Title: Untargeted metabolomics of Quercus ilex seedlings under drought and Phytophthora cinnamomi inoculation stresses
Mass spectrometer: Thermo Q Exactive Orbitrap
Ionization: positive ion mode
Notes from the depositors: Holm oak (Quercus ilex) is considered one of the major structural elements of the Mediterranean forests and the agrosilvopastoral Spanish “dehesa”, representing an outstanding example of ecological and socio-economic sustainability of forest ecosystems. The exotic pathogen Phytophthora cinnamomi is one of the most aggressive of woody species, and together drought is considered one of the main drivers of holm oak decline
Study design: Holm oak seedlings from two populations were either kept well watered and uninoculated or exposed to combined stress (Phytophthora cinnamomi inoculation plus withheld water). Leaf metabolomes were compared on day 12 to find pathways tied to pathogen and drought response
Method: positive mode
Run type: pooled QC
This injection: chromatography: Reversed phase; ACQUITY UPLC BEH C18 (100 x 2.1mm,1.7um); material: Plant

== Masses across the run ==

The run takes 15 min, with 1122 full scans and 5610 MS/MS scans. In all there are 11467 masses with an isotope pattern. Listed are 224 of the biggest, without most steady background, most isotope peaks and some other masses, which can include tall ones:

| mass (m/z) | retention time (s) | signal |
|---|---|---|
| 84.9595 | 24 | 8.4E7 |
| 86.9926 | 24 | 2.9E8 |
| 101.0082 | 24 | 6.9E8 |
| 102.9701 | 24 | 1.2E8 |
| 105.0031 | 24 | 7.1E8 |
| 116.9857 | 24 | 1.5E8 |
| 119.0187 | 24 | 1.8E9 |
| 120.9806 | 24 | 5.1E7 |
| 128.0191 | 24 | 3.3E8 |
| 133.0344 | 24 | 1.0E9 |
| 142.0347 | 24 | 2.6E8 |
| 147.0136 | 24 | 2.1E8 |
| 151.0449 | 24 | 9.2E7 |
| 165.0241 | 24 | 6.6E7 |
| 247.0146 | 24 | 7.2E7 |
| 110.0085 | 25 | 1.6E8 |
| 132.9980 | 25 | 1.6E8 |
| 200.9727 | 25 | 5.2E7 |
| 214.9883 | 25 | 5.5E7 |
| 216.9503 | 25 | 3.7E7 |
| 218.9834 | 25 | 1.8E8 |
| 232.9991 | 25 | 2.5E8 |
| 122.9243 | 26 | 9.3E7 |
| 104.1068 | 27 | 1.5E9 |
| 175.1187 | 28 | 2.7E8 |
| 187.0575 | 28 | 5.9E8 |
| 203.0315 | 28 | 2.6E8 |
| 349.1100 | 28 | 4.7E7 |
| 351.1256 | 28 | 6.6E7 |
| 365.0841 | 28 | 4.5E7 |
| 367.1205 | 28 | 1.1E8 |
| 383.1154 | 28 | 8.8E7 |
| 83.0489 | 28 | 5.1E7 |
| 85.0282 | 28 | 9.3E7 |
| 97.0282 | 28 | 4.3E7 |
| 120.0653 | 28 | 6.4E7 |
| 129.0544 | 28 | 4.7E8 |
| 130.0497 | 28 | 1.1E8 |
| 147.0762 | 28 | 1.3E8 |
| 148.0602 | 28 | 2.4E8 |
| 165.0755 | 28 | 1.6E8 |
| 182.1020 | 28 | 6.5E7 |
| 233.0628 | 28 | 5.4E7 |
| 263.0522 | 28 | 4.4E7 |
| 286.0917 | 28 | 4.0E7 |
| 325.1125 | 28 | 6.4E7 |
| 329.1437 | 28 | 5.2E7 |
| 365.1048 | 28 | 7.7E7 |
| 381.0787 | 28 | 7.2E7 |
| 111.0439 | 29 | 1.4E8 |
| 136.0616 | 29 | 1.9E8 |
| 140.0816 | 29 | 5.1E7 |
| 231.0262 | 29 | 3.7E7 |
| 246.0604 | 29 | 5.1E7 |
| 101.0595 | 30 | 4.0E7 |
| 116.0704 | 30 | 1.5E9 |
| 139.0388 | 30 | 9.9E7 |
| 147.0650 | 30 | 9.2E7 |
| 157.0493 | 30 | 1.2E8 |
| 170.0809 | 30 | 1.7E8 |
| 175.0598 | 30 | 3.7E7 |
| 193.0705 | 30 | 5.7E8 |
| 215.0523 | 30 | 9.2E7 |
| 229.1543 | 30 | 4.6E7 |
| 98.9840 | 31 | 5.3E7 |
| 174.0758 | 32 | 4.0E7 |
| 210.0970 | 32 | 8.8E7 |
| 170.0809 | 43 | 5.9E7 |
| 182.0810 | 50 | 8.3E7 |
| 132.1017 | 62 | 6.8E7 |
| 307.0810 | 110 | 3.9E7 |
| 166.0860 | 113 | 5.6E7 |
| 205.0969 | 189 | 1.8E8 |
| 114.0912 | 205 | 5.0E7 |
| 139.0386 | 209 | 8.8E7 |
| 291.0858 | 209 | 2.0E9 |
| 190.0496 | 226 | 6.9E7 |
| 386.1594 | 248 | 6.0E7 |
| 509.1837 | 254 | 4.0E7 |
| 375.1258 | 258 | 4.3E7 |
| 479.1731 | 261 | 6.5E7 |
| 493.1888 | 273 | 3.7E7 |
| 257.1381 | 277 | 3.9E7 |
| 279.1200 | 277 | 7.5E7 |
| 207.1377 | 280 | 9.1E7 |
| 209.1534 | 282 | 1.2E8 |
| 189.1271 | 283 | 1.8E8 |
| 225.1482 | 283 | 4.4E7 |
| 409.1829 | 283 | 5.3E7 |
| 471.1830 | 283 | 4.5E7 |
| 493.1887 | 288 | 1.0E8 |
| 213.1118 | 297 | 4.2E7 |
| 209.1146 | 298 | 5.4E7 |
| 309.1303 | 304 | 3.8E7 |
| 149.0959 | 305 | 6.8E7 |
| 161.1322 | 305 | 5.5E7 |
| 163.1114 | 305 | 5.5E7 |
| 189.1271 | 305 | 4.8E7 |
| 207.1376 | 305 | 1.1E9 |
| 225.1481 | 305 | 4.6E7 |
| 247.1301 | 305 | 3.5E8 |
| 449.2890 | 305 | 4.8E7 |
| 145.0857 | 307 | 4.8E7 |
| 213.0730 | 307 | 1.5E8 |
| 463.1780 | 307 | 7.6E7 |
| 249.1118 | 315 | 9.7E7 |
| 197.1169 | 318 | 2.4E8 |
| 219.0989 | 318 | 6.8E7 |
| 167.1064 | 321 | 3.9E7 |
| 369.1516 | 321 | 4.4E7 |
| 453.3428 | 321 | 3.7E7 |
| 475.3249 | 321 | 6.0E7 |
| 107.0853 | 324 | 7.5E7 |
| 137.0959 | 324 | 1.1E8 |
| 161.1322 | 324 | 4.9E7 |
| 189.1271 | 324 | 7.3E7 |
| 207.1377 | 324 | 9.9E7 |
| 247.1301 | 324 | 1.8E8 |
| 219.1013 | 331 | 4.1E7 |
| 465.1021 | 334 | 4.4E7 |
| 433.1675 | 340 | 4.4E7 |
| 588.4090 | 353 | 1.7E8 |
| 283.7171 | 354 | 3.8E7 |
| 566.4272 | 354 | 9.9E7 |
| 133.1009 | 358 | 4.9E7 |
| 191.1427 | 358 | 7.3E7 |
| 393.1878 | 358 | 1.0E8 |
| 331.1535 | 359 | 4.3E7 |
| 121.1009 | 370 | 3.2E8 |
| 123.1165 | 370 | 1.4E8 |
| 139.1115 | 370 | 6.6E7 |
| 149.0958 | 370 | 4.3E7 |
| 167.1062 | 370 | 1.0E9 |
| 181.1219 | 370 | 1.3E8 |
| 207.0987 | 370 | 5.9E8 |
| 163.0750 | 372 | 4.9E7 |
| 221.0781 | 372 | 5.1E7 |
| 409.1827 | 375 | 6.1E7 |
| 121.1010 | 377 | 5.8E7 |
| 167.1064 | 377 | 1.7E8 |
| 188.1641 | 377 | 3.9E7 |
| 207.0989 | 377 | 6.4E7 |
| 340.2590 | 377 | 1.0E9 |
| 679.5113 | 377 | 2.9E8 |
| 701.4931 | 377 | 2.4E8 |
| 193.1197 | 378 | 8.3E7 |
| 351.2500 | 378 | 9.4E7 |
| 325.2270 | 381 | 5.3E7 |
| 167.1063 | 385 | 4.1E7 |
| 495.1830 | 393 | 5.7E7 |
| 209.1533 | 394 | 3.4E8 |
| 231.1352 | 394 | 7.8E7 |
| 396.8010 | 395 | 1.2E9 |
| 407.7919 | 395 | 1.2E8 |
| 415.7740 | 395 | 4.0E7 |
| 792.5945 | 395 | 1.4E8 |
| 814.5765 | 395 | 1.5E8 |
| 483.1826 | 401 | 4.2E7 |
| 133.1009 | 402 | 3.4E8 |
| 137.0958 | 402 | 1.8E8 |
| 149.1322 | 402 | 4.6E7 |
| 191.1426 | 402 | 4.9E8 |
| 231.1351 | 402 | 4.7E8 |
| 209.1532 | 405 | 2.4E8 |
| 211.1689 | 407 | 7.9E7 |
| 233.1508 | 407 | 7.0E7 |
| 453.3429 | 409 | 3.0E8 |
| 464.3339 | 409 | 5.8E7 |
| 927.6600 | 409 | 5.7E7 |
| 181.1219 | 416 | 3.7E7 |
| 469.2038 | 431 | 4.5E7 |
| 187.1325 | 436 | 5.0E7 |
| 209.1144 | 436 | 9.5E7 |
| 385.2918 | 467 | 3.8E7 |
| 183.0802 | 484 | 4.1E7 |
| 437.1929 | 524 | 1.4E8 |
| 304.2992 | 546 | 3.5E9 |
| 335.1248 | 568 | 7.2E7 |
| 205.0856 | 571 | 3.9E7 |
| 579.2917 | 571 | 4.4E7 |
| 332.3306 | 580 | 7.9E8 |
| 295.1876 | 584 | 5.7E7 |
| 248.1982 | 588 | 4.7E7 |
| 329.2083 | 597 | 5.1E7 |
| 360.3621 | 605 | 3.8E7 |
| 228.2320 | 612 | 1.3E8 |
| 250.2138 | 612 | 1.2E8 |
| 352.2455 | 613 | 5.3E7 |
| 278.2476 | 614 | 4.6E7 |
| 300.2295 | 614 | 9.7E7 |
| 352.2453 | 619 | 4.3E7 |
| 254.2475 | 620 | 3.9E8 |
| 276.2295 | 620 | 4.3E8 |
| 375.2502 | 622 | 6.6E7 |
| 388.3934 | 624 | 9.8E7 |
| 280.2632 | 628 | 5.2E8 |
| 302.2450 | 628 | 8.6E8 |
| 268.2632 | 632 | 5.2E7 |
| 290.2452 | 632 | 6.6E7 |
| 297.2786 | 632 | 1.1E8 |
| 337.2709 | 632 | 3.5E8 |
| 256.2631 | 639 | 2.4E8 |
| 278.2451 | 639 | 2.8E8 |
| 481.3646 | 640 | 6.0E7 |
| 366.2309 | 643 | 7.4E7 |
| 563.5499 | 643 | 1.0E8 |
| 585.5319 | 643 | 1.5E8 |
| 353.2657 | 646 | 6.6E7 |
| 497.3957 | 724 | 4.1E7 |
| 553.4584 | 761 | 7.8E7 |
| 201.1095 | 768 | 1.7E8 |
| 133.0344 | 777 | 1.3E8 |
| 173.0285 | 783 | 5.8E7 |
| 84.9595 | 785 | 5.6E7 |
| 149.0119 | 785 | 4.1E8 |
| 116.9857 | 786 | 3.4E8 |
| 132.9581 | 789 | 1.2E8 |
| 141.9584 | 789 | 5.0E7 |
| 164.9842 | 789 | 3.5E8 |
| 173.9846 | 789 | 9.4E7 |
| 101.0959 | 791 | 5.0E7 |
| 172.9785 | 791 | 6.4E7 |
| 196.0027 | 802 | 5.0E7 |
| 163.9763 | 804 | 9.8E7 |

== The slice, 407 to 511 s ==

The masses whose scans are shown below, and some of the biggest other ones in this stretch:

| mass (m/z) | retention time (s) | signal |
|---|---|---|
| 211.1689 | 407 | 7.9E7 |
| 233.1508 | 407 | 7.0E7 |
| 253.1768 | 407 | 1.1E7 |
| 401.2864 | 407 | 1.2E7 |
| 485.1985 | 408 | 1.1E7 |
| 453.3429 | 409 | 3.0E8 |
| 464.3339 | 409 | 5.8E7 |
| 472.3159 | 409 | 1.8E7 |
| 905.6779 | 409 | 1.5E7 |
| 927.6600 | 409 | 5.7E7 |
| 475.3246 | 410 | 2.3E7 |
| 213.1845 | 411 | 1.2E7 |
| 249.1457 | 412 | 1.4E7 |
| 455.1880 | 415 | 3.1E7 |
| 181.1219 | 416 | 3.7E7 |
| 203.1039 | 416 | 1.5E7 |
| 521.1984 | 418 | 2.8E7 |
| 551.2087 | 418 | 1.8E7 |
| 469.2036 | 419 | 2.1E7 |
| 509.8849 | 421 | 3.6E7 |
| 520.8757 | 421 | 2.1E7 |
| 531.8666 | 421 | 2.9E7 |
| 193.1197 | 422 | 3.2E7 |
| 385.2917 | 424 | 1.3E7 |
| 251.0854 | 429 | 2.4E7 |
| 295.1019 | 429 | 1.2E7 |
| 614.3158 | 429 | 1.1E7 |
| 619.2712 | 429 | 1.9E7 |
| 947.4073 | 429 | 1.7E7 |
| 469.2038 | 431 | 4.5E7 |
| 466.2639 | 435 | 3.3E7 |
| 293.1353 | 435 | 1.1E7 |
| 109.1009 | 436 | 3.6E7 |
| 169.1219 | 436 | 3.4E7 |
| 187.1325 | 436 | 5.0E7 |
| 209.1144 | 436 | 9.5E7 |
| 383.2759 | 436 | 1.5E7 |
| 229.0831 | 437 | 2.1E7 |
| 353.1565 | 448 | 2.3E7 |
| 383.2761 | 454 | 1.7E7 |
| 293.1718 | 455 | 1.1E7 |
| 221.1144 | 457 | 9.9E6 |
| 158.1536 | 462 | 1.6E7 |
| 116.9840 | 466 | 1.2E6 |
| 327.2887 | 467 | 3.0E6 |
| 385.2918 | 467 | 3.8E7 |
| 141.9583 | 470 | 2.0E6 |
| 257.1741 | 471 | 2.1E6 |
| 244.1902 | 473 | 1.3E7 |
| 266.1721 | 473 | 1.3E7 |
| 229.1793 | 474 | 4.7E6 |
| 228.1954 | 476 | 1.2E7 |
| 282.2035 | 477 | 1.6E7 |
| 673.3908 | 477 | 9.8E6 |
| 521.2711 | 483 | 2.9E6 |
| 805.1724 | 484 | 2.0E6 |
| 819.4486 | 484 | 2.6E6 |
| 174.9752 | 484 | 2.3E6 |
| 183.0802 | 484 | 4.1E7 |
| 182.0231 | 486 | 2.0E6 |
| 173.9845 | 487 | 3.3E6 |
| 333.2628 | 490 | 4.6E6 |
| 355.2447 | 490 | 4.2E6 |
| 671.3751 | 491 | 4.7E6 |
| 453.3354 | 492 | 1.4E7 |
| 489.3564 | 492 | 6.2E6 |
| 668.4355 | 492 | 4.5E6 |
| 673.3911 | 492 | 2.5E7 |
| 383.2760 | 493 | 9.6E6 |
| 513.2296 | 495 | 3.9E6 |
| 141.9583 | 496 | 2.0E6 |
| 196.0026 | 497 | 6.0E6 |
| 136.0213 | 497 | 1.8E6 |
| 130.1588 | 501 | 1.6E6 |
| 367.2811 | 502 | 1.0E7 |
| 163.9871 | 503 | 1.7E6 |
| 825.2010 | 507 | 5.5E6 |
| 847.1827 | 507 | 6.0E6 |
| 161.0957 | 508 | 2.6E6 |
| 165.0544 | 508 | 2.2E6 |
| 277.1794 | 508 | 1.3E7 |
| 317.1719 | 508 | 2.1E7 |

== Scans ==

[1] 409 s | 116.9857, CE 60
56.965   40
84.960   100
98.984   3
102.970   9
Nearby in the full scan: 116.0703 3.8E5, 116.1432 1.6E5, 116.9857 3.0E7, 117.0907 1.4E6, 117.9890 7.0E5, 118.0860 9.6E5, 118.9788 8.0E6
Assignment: Likely inorganic or metal-containing ion.

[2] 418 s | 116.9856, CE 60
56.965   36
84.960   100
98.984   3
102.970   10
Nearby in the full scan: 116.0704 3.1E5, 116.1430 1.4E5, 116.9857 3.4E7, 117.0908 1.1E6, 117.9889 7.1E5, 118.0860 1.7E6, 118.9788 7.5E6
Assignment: Likely inorganic or metal-containing ion.

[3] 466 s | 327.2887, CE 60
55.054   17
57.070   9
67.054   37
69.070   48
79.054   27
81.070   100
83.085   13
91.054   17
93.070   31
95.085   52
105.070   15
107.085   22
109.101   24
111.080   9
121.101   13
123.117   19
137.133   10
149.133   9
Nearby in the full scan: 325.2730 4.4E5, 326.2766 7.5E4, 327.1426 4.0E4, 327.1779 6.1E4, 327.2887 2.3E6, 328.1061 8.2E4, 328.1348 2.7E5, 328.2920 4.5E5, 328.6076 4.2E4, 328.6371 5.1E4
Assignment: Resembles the [M+H]+ spectrum of FA 18:2;O (m/z 297.2424); the precursor differs by +C2H6. 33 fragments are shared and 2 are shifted. Formula C20H38O3, [M+H]+. The formula is firmer than the structure.
Annotated peaks:
- m/z 55.054 C4H7+
- m/z 57.070 C4H9+
- m/z 67.054 C5H7+
- m/z 69.070 C5H9+
- m/z 79.054 C6H7+
- m/z 81.070 C6H9+
- m/z 83.085 C6H11+
- m/z 91.054 C7H7+
- m/z 93.070 C7H9+
- m/z 95.085 C7H11+
- m/z 105.070 C8H9+
- m/z 107.085 C8H11+
- m/z 109.101 C8H13+
- m/z 111.080 C7H11O+
- m/z 121.101 C9H13+
- m/z 123.117 C9H15+
- m/z 137.133 C10H17+ (loss of C10H22O3)
- m/z 149.133 C11H17+

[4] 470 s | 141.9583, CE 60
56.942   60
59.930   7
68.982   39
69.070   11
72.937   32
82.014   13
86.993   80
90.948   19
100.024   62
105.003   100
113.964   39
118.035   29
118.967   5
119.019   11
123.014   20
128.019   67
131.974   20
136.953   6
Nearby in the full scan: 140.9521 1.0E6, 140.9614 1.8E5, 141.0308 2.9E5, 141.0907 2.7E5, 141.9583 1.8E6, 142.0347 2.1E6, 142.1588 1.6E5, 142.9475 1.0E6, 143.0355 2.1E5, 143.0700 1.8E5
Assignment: Mass differences fit CO to 113.964. The spectrum may be mixed.

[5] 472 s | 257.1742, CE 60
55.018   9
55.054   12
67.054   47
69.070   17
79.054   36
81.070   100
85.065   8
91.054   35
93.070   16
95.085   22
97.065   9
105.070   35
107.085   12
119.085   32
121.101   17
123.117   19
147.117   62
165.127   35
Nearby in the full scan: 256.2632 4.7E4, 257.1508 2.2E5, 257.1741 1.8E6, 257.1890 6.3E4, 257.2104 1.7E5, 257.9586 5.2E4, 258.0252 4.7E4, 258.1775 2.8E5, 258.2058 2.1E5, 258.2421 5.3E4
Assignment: Likely formula C14H24O4 ([M+H]+, ion C14H25O4+). Class: Fatty Acyls.
Annotated peaks:
- m/z 55.018 C3H3O+
- m/z 55.054 C4H7+
- m/z 67.054 C5H7+ (loss of C9H18O4)
- m/z 69.070 C5H9+ (loss of C9H16O4)
- m/z 79.054 C6H7+ (loss of C8H18O4)
- m/z 81.070 C6H9+ (loss of C8H16O4)
- m/z 85.065 C5H9O+ (loss of C9H16O3)
- m/z 91.054 C7H7+
- m/z 93.070 C7H9+ (loss of C7H16O4)
- m/z 95.085 C7H11+ (loss of C7H14O4)
- m/z 97.065 C6H9O+ (loss of C8H16O3)
- m/z 105.070 C8H9+
- m/z 107.085 C8H11+ (loss of C6H14O4)
- m/z 119.085 C9H11+
- m/z 121.101 C9H13+ (loss of C5H12O4)
- m/z 123.117 C9H15+ (loss of C5H10O4)
- m/z 147.117 C11H15+
- m/z 165.127 C11H17O+ (loss of C3H8O3)

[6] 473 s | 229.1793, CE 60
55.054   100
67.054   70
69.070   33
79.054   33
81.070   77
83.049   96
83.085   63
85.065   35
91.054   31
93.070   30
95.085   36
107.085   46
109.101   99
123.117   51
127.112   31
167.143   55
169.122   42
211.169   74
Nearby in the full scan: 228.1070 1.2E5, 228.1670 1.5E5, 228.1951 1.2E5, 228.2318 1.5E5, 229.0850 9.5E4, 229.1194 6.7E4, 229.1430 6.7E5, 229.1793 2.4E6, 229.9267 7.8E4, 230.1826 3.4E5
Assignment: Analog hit: FA 18:2;O | [M+H]+ | delta -68.0626 | -C5H8. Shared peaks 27, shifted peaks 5. Ion C13H25O3+, neutral C13H24O3. The link is tentative.
Annotated peaks:
- m/z 55.054 C4H7+ (loss of C9H18O3)
- m/z 67.054 C5H7+ (loss of C8H18O3)
- m/z 69.070 C5H9+ (loss of C8H16O3)
- m/z 79.054 C6H7+
- m/z 81.070 C6H9+ (loss of C7H16O3)
- m/z 83.049 C5H7O+ (loss of C8H18O2)
- m/z 83.085 C6H11+ (loss of C7H14O3)
- m/z 85.065 C5H9O+ (loss of C8H16O2)
- m/z 91.054 C7H7+
- m/z 93.070 C7H9+
- m/z 95.085 C7H11+ (loss of C6H14O3)
- m/z 107.085 C8H11+
- m/z 109.101 C8H13+ (loss of C5H12O3)
- m/z 123.117 C9H15+ (loss of C4H10O3)
- m/z 211.169 C13H23O2+ (loss of H2O)

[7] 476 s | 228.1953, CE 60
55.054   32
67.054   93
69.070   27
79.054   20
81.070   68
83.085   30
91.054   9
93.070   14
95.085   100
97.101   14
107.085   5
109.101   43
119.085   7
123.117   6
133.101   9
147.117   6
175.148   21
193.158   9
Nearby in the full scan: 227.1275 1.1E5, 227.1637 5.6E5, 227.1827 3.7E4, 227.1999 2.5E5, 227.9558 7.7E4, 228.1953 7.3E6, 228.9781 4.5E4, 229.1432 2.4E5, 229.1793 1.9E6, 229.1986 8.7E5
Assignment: The ion is C13H26NO2+.
Annotated peaks:
- m/z 55.054 C4H7+ (loss of C9H19NO2)
- m/z 67.054 C5H7+ (loss of C8H19NO2)
- m/z 69.070 C5H9+ (loss of C8H17NO2)
- m/z 79.054 C6H7+
- m/z 81.070 C6H9+ (loss of C7H17NO2)
- m/z 83.085 C6H11+ (loss of C7H15NO2)
- m/z 91.054 C7H7+
- m/z 93.070 C7H9+
- m/z 95.085 C7H11+ (loss of C6H15NO2)
- m/z 97.101 C7H13+ (loss of C6H13NO2)
- m/z 107.085 C8H11+
- m/z 109.101 C8H13+ (loss of C5H13NO2)
- m/z 119.085 C9H11+
- m/z 123.117 C9H15+ (loss of C4H11NO2)
- m/z 133.101 C10H13+
- m/z 147.117 C11H15+
- m/z 175.148 C13H19+ (loss of 2 H2O + NH3)
- m/z 193.158 C13H21O+ (loss of H2O + NH3)

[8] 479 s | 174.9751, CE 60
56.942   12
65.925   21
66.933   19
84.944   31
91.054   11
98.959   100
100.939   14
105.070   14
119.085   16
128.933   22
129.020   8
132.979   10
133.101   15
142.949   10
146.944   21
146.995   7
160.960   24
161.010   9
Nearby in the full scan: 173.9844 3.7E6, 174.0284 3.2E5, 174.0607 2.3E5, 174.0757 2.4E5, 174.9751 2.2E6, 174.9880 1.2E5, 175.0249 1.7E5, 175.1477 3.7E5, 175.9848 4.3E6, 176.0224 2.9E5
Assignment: Likely inorganic or metal-containing ion.

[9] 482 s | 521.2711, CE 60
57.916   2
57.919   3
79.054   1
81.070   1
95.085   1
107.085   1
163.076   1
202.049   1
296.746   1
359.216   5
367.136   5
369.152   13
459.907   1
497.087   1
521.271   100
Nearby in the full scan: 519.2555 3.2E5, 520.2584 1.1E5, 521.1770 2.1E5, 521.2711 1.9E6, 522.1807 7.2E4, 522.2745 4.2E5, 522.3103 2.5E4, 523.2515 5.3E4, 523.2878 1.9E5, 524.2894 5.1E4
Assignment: Likely formula C26H42O9 ([M+Na]+, ion C26H42NaO9+).
Annotated peaks:
- m/z 79.054 C6H7+
- m/z 81.070 C6H9+
- m/z 95.085 C7H11+
- m/z 107.085 C8H11+
- m/z 163.076 C10H11O2+
- m/z 367.136 C16H24NaO8+ (loss of C10H18O)
- m/z 369.152 C16H26NaO8+ (loss of C10H16O)
- m/z 521.271 C26H42NaO9+ (precursor)

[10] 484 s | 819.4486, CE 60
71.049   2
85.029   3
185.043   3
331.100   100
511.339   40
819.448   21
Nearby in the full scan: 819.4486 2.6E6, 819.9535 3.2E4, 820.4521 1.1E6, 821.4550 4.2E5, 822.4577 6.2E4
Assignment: Likely formula C42H68O14 ([M+Na]+, ion C42H68NaO14+). Class: Prenol lipids.
Annotated peaks:
- m/z 331.100 C12H20NaO9+
- m/z 511.339 C30H48NaO5+
- m/z 819.448 C42H68NaO14+ (precursor)

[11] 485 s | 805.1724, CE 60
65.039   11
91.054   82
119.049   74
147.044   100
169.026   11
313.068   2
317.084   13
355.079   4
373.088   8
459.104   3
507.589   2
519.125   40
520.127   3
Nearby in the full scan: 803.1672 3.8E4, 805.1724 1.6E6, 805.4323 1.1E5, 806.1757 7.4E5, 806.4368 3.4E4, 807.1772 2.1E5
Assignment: Small ions: 91.054 C7H7+, 65.039 C5H5+.

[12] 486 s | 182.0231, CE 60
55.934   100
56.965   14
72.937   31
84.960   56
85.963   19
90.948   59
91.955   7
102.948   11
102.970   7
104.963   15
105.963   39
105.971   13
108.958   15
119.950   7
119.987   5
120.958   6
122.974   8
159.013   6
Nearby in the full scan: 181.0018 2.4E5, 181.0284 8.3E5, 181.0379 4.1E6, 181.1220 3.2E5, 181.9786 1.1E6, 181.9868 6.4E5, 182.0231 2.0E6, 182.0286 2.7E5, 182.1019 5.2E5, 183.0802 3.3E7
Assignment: Likely inorganic or metal-containing ion. The spectrum may be mixed.

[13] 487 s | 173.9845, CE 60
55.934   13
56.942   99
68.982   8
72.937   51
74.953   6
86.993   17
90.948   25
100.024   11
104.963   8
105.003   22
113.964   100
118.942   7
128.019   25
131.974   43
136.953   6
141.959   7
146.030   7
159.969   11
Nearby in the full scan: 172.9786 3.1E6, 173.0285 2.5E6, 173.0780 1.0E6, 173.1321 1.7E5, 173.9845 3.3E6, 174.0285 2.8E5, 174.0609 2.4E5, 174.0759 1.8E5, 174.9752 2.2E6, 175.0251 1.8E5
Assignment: Likely inorganic or metal-containing ion.

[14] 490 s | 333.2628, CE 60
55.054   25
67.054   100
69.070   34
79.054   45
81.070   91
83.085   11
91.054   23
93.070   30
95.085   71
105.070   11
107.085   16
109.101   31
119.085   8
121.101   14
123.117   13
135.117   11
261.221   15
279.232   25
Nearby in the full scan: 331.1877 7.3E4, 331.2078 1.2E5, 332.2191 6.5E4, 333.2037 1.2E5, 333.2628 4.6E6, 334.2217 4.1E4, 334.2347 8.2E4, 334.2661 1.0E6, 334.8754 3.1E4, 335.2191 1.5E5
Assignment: Likely formula C18H36O5 ([M+H]+, ion C18H37O5+). Class: Fatty Acyls.
Ranked candidates for C18H36O5 [M+H]+:
- CCCCCC(O)C(O)CC(O)CCCCCCCCC(=O)O (in silico) 0.05
- 9,10,13-trihydroxystearic acid, CCCCCC(O)CCC(O)C(O)CCCCCCCC(=O)O 0.04
- 9,12,13-trihydroxyoctadecanoic acid, CCCCCC(O)C(O)CCC(O)CCCCCCCC(=O)O (in silico) 0.03
- none of these 0.88
Annotated peaks:
- m/z 55.054 C4H7+
- m/z 67.054 C5H7+
- m/z 69.070 C5H9+
- m/z 79.054 C6H7+
- m/z 81.070 C6H9+
- m/z 83.085 C6H11+
- m/z 91.054 C7H7+
- m/z 93.070 C7H9+
- m/z 95.085 C7H11+
- m/z 105.070 C8H9+
- m/z 107.085 C8H11+
- m/z 109.101 C8H13+
- m/z 119.085 C9H11+
- m/z 121.101 C9H13+
- m/z 123.117 C9H15+
- m/z 135.117 C10H15+
- m/z 261.221 C18H29O+
- m/z 279.232 C18H31O2+ (loss of 3 H2O)

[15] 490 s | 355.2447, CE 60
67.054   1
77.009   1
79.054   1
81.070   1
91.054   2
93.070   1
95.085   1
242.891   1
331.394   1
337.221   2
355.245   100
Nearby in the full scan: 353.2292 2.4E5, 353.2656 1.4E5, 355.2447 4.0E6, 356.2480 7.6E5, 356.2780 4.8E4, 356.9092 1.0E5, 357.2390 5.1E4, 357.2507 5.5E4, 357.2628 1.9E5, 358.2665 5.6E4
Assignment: Elutes with scan 14, and together they fit one molecule, C18H36O5, as [M+H]+ there and [M+Na]+ here. That would make the ion C18H36NaO5+.
Annotated peaks:
- m/z 67.054 C5H7+
- m/z 79.054 C6H7+
- m/z 81.070 C6H9+
- m/z 91.054 C7H7+
- m/z 93.070 C7H9+
- m/z 95.085 C7H11+
- m/z 355.245 C18H36NaO5+ (precursor)

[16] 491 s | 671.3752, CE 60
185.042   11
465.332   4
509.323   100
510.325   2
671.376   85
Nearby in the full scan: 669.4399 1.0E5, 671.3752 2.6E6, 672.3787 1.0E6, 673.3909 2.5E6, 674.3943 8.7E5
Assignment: Likely formula C36H56O10 ([M+Na]+, ion C36H56NaO10+). Class: Prenol lipids.
Annotated peaks:
- m/z 185.042 C6H10NaO5+
- m/z 509.323 C30H46NaO5+ (loss of C6H10O5)
- m/z 671.376 C36H56NaO10+ (precursor)

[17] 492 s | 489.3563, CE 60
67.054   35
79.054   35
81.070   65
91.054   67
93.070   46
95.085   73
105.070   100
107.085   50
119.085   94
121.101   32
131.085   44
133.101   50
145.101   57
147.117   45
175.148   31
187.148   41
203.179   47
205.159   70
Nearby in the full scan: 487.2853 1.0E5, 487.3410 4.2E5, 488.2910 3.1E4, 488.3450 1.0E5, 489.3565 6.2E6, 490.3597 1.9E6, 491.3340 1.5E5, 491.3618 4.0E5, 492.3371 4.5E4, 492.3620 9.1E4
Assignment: The ion is C30H49O5+. Class: Prenol lipids.
Annotated peaks:
- m/z 67.054 C5H7+
- m/z 79.054 C6H7+
- m/z 81.070 C6H9+
- m/z 91.054 C7H7+
- m/z 93.070 C7H9+
- m/z 95.085 C7H11+
- m/z 105.070 C8H9+
- m/z 107.085 C8H11+
- m/z 119.085 C9H11+
- m/z 121.101 C9H13+
- m/z 131.085 C10H11+
- m/z 133.101 C10H13+
- m/z 145.101 C11H13+
- m/z 147.117 C11H15+
- m/z 175.148 C13H19+
- m/z 187.148 C14H19+
- m/z 203.179 C15H23+
- m/z 205.159 C14H21O+

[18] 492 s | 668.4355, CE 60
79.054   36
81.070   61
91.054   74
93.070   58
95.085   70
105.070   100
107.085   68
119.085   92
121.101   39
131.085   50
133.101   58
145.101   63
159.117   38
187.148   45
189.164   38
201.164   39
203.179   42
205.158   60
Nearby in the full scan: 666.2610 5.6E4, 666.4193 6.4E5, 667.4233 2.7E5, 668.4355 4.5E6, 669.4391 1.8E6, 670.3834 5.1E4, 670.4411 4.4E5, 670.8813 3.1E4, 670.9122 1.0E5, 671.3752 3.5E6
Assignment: Likely formula C36H58O10 ([M+NH4]+, ion C36H62NO10+). Class: Prenol lipids.
Ranked candidates for C36H58O10 [M+NH4]+:
- Pedunculoside, CC1CCC2(C(=O)OC3OC(CO)C(O)C(O)C3O)CCC3(C)C(=CCC4C5(C)CCC(O)C(C)(CO)C5CCC43C)C2C1(C)O 0.12
- none of these 0.88
Annotated peaks:
- m/z 79.054 C6H7+
- m/z 81.070 C6H9+
- m/z 91.054 C7H7+
- m/z 93.070 C7H9+
- m/z 95.085 C7H11+
- m/z 105.070 C8H9+
- m/z 107.085 C8H11+
- m/z 119.085 C9H11+
- m/z 121.101 C9H13+
- m/z 131.085 C10H11+
- m/z 133.101 C10H13+
- m/z 145.101 C11H13+
- m/z 159.117 C12H15+
- m/z 187.148 C14H19+
- m/z 189.164 C14H21+
- m/z 201.164 C15H21+
- m/z 203.179 C15H23+
- m/z 205.158 C14H21O+

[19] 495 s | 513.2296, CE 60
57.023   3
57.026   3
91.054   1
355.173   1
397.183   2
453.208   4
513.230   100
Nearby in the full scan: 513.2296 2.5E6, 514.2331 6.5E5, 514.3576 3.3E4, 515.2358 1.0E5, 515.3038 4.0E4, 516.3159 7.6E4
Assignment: Mass differences fit C2H4O2 to 453.208. Small ions: 91.054 C7H7+.

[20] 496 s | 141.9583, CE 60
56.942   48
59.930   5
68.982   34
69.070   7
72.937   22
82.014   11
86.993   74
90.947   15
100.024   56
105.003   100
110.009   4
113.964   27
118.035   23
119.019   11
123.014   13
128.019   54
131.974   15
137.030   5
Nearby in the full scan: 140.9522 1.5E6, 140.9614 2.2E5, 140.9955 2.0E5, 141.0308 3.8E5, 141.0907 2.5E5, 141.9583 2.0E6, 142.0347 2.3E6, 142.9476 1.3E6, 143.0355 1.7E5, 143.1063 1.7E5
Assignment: Not annotated. The spectrum may be mixed.

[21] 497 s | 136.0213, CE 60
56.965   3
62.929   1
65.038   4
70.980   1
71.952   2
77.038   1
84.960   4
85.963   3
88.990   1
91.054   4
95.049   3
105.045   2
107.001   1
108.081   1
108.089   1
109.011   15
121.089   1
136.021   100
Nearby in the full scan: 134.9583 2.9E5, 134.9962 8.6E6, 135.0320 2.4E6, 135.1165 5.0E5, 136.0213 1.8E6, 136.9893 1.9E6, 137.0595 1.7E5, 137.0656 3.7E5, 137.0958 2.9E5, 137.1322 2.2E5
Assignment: The ion is C7H6NS+.

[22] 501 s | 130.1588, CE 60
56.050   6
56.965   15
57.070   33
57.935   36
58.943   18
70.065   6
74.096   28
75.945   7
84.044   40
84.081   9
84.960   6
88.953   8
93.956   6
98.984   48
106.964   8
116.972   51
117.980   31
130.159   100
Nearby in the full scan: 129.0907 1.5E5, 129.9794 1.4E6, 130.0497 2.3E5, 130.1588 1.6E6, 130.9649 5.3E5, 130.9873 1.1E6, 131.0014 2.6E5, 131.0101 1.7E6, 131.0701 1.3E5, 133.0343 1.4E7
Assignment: The ion is C8H20N+. Some main peaks are unassigned, so the spectrum may be mixed. The spectrum may be mixed.

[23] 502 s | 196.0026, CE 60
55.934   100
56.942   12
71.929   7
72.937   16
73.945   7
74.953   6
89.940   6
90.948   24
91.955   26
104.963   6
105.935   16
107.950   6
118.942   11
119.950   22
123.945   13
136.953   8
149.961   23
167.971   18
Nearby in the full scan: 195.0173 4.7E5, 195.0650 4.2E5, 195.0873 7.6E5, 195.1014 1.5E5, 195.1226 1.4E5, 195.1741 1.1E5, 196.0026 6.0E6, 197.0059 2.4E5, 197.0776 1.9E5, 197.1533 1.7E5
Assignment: Likely inorganic or metal-containing ion.

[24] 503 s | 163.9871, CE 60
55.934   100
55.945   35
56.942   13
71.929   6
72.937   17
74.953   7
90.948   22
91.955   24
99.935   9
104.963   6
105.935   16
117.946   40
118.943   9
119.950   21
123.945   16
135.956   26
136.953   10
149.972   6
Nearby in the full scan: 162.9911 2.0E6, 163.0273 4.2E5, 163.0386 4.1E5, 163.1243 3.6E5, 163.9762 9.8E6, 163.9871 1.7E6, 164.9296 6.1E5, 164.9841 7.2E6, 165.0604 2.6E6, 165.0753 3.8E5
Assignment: Likely inorganic or metal-containing ion. The spectrum may be mixed.

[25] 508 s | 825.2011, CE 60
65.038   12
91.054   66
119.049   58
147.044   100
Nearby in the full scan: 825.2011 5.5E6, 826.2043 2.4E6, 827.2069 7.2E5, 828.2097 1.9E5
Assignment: [M+H]+ of C43H36O17; a weak lead is CC(=O)OC1C(COC(=O)C=Cc2ccc(O)cc2)OC(Oc2c(-c3ccc(O)cc3)oc3cc(O)cc(O)c3c2=O)C(OC(=O)C=Cc2ccc(O)cc2)C1OC(C)=O or something close to it. Class: Flavonoids.
Ranked candidates for C43H36O17 [M+H]+:
- CC(=O)OC1C(COC(=O)C=Cc2ccc(O)cc2)OC(Oc2c(-c3ccc(O)cc3)oc3cc(O)cc(O)c3c2=O)C(OC(=O)C=Cc2ccc(O)cc2)C1OC(C)=O 0.35
- CC(=O)OCC1OC(Oc2c(-c3ccc(O)cc3)oc3cc(O)cc(O)c3c2=O)C(OC(=O)C=Cc2ccc(O)cc2)C(OC(C)=O)C1OC(=O)C=Cc1ccc(O)cc1 0.24
- CC(=O)OC1C(Oc2c(-c3ccc(O)cc3)oc3cc(O)cc(O)c3c2=O)OC(COC(=O)C=Cc2ccc(O)cc2)C(OC(=O)C=Cc2ccc(O)cc2)C1OC(C)=O 0.16
- none of these 0.25
Annotated peaks:
- m/z 65.038 C5H5+
- m/z 91.054 C7H7+
- m/z 119.049 C8H7O+
- m/z 147.044 C9H7O2+

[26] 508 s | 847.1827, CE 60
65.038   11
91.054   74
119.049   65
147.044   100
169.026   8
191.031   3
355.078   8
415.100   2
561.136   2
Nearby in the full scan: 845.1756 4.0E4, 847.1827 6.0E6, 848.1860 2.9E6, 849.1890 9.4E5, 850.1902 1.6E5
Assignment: Elutes with scan 25, and together they fit one molecule, C43H36O17, as [M+H]+ there and [M+Na]+ here. That would make the ion C43H36NaO17+.
Ranked candidates for C43H36O17 [M+Na]+:
- CC(=O)OC1C(COC(=O)C=Cc2ccc(O)cc2)OC(Oc2c(-c3ccc(O)cc3)oc3cc(O)cc(O)c3c2=O)C(OC(=O)C=Cc2ccc(O)cc2)C1OC(C)=O 0.44
- CC(=O)OC1C(Oc2c(-c3ccc(O)cc3)oc3cc(O)cc(O)c3c2=O)OC(COC(=O)C=Cc2ccc(O)cc2)C(OC(=O)C=Cc2ccc(O)cc2)C1OC(C)=O 0.15
- CC(=O)OCC1OC(Oc2c(-c3ccc(O)cc3)oc3cc(O)cc(O)c3c2=O)C(OC(=O)C=Cc2ccc(O)cc2)C(OC(C)=O)C1OC(=O)C=Cc1ccc(O)cc1 0.13
- CC(=O)OC1C(Oc2cc(O)c3c(=O)c(O)c(-c4ccc(O)cc4)oc3c2)OC(COC(=O)C=Cc2ccc(O)cc2)C(OC(=O)C=Cc2ccc(O)cc2)C1OC(C)=O 0.03
- none of these 0.25
Annotated peaks:
- m/z 65.038 C5H5+
- m/z 91.054 C7H7+
- m/z 119.049 C8H7O+
- m/z 147.044 C9H7O2+
- m/z 169.026 C9H6NaO2+
- m/z 355.078 C17H16NaO7+

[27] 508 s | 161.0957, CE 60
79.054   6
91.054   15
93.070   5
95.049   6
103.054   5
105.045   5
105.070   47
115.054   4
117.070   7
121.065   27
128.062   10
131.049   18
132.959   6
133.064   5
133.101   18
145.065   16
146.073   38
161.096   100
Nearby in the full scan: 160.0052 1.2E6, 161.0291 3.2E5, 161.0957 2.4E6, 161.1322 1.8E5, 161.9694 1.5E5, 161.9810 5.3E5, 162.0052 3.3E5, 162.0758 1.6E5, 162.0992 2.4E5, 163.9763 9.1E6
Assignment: The ion is C11H13O+.
Annotated peaks:
- m/z 79.054 C6H7+ (loss of C5H6O)
- m/z 91.054 C7H7+ (loss of C4H6O)
- m/z 93.070 C7H9+ (loss of C4H4O)
- m/z 95.049 C6H7O+ (loss of C5H6)
- m/z 103.054 C8H7+ (loss of C3H6O)
- m/z 105.070 C8H9+ (loss of C3H4O)
- m/z 115.054 C9H7+ (loss of C2H6O)
- m/z 117.070 C9H9+ (loss of C2H4O)
- m/z 121.065 C8H9O+ (loss of C3H4)
- m/z 128.062 C10H8+•
- m/z 131.049 C9H7O+ (loss of C2H6)
- m/z 133.064 C9H9O+ (loss of C2H4)
- m/z 133.101 C10H13+ (loss of CO)
- m/z 145.065 C10H9O+ (loss of CH4)
- m/z 146.073 C10H10O+•
- m/z 161.096 C11H13O+ (precursor)

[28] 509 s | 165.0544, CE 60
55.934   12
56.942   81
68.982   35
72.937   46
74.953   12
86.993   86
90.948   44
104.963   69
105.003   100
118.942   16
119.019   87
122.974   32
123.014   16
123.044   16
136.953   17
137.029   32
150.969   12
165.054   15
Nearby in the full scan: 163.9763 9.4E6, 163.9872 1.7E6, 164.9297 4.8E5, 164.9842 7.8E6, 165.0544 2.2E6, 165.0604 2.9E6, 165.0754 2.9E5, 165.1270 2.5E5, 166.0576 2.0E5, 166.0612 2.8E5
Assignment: Best ion formula, uncertain: C9H9O3+. This spectrum alone may not be enough to confirm it. Some main peaks are unassigned, so the spectrum may be mixed. The spectrum may be mixed.

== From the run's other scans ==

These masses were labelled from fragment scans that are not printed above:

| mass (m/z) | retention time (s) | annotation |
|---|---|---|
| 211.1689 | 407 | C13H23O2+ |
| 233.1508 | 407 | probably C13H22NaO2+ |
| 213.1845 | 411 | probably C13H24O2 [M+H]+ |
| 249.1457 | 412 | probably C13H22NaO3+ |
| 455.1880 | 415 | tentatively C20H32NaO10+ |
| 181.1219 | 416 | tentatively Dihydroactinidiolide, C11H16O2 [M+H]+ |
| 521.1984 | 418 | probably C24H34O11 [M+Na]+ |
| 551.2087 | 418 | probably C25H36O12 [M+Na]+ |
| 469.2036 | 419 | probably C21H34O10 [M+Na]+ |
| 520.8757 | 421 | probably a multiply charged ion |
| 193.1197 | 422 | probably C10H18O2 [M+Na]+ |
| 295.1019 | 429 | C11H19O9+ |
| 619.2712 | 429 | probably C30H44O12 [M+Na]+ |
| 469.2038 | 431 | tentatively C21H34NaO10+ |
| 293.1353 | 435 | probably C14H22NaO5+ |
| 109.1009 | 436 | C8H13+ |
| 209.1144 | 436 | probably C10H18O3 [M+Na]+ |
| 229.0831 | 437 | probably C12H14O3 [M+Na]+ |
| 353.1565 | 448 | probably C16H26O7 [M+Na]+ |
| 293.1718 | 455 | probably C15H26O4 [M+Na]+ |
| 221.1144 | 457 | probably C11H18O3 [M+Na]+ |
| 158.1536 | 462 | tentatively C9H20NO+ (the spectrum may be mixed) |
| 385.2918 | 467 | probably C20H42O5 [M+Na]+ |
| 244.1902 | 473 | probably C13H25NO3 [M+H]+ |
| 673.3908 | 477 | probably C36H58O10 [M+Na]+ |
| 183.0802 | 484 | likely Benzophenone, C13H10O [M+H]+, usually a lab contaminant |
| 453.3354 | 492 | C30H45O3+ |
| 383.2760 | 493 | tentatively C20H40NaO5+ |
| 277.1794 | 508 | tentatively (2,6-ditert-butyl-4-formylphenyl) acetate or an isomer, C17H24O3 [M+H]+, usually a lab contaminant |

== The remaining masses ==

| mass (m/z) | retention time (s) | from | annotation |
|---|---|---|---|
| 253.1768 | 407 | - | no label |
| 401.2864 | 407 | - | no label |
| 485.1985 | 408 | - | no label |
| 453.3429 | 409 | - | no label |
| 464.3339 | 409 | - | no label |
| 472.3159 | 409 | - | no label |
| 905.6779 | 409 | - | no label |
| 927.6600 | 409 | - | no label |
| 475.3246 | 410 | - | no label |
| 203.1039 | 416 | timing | probably [M+Na]+ of the molecule that gives 181.1219 (tentatively Dihydroactinidiolide) |
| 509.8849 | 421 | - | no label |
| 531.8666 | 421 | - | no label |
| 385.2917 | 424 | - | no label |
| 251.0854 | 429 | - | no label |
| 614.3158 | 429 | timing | probably [M+NH4]+ of the molecule that gives 619.2712 (C30H44O12) |
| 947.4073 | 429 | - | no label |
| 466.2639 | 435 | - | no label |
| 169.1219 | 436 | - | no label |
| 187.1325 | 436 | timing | probably [M+H]+ of the molecule that gives 209.1144 (C10H18O3) |
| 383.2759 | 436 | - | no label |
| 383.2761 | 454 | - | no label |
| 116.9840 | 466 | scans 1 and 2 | probably an inorganic or metal-containing ion |
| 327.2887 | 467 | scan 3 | probably C20H38O3 [M+H]+ |
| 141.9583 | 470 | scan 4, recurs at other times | no label (perhaps background, or a peak's tail) |
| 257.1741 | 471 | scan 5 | probably C14H24O4 [M+H]+ |
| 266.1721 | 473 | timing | probably [M+Na]+ of the molecule that gives 244.1902 (C13H25NO3) |
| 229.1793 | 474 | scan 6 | probably C13H24O3 [M+H]+ |
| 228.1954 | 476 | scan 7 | C13H26NO2+ |
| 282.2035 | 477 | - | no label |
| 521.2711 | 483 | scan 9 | probably C26H42O9 [M+Na]+ |
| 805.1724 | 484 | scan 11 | no label |
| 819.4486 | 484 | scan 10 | probably C42H68O14 [M+Na]+ |
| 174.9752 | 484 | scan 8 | probably an inorganic or metal-containing ion |
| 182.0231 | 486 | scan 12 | probably an inorganic or metal-containing ion |
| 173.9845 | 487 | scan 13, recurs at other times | probably an inorganic or metal-containing ion (perhaps background, or a peak's tail) |
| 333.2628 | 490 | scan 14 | probably C18H36O5 [M+H]+ |
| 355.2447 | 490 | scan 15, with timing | probably [M+Na]+ of the molecule that gives 333.2628 (C18H36O5) |
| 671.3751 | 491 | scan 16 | probably C36H56O10 [M+Na]+ |
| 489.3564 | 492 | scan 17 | C30H49O5+ |
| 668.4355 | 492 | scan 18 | probably C36H58O10 [M+NH4]+ |
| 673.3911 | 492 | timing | probably [M+Na]+ of the molecule that gives 668.4355 (C36H58O10) |
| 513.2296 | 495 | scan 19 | no label |
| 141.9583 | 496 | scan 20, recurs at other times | no label (perhaps background, or a peak's tail) |
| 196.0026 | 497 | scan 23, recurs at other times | probably an inorganic or metal-containing ion (perhaps background, or a peak's tail) |
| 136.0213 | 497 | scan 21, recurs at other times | probably C7H6NS+ (perhaps background, or a peak's tail) |
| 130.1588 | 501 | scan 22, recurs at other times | probably C8H20N+ (the spectrum may be mixed) (perhaps background, or a peak's tail) |
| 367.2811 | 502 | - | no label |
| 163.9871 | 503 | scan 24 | probably an inorganic or metal-containing ion |
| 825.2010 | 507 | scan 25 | tentatively CC(=O)OC1C(COC(=O)C=Cc2ccc(O)cc2)OC(Oc2c(-c3ccc(O)cc3)oc3cc(O)cc(O)c3c2=O)C(OC(=O)C=Cc2ccc(O)cc2)C1OC(C)=O or an isomer, C43H36O17 [M+H]+ |
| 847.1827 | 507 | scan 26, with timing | probably [M+Na]+ of the molecule that gives 825.2010 (C43H36O17) |
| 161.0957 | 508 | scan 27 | C11H13O+ |
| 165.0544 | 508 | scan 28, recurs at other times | tentatively C9H9O3+ (the spectrum may be mixed) (perhaps background, or a peak's tail) |
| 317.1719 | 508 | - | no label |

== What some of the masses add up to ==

- At 416 s, 2 masses probably come from one molecule, tentatively Dihydroactinidiolide (C11H16O2): 181.1219 [M+H]+ and 203.1039 [M+Na]+.
- At 429 s, 2 masses probably come from one molecule, C30H44O12: 619.2712 [M+Na]+ and 614.3158 [M+NH4]+.
- At 436 s, 2 masses probably come from one molecule, C10H18O3: 209.1144 [M+Na]+ and 187.1325 [M+H]+.
- At 473 s, 2 masses probably come from one molecule, C13H25NO3: 244.1902 [M+H]+ and 266.1721 [M+Na]+.
- At 490 s, 2 masses probably come from one molecule, C18H36O5: 333.2628 [M+H]+ and 355.2447 [M+Na]+.
- At 492 s, 2 masses probably come from one molecule, C36H58O10: 668.4355 [M+NH4]+ and 673.3911 [M+Na]+.
- At 507 s, 2 masses probably come from one molecule, tentatively CC(=O)OC1C(COC(=O)C=Cc2ccc(O)cc2)OC(Oc2c(-c3ccc(O)cc3)oc3cc(O)cc(O)c3c2=O)C(OC(=O)C=Cc2ccc(O)cc2)C1OC(C)=O or an isomer (C43H36O17): 825.2010 [M+H]+ and 847.1827 [M+Na]+.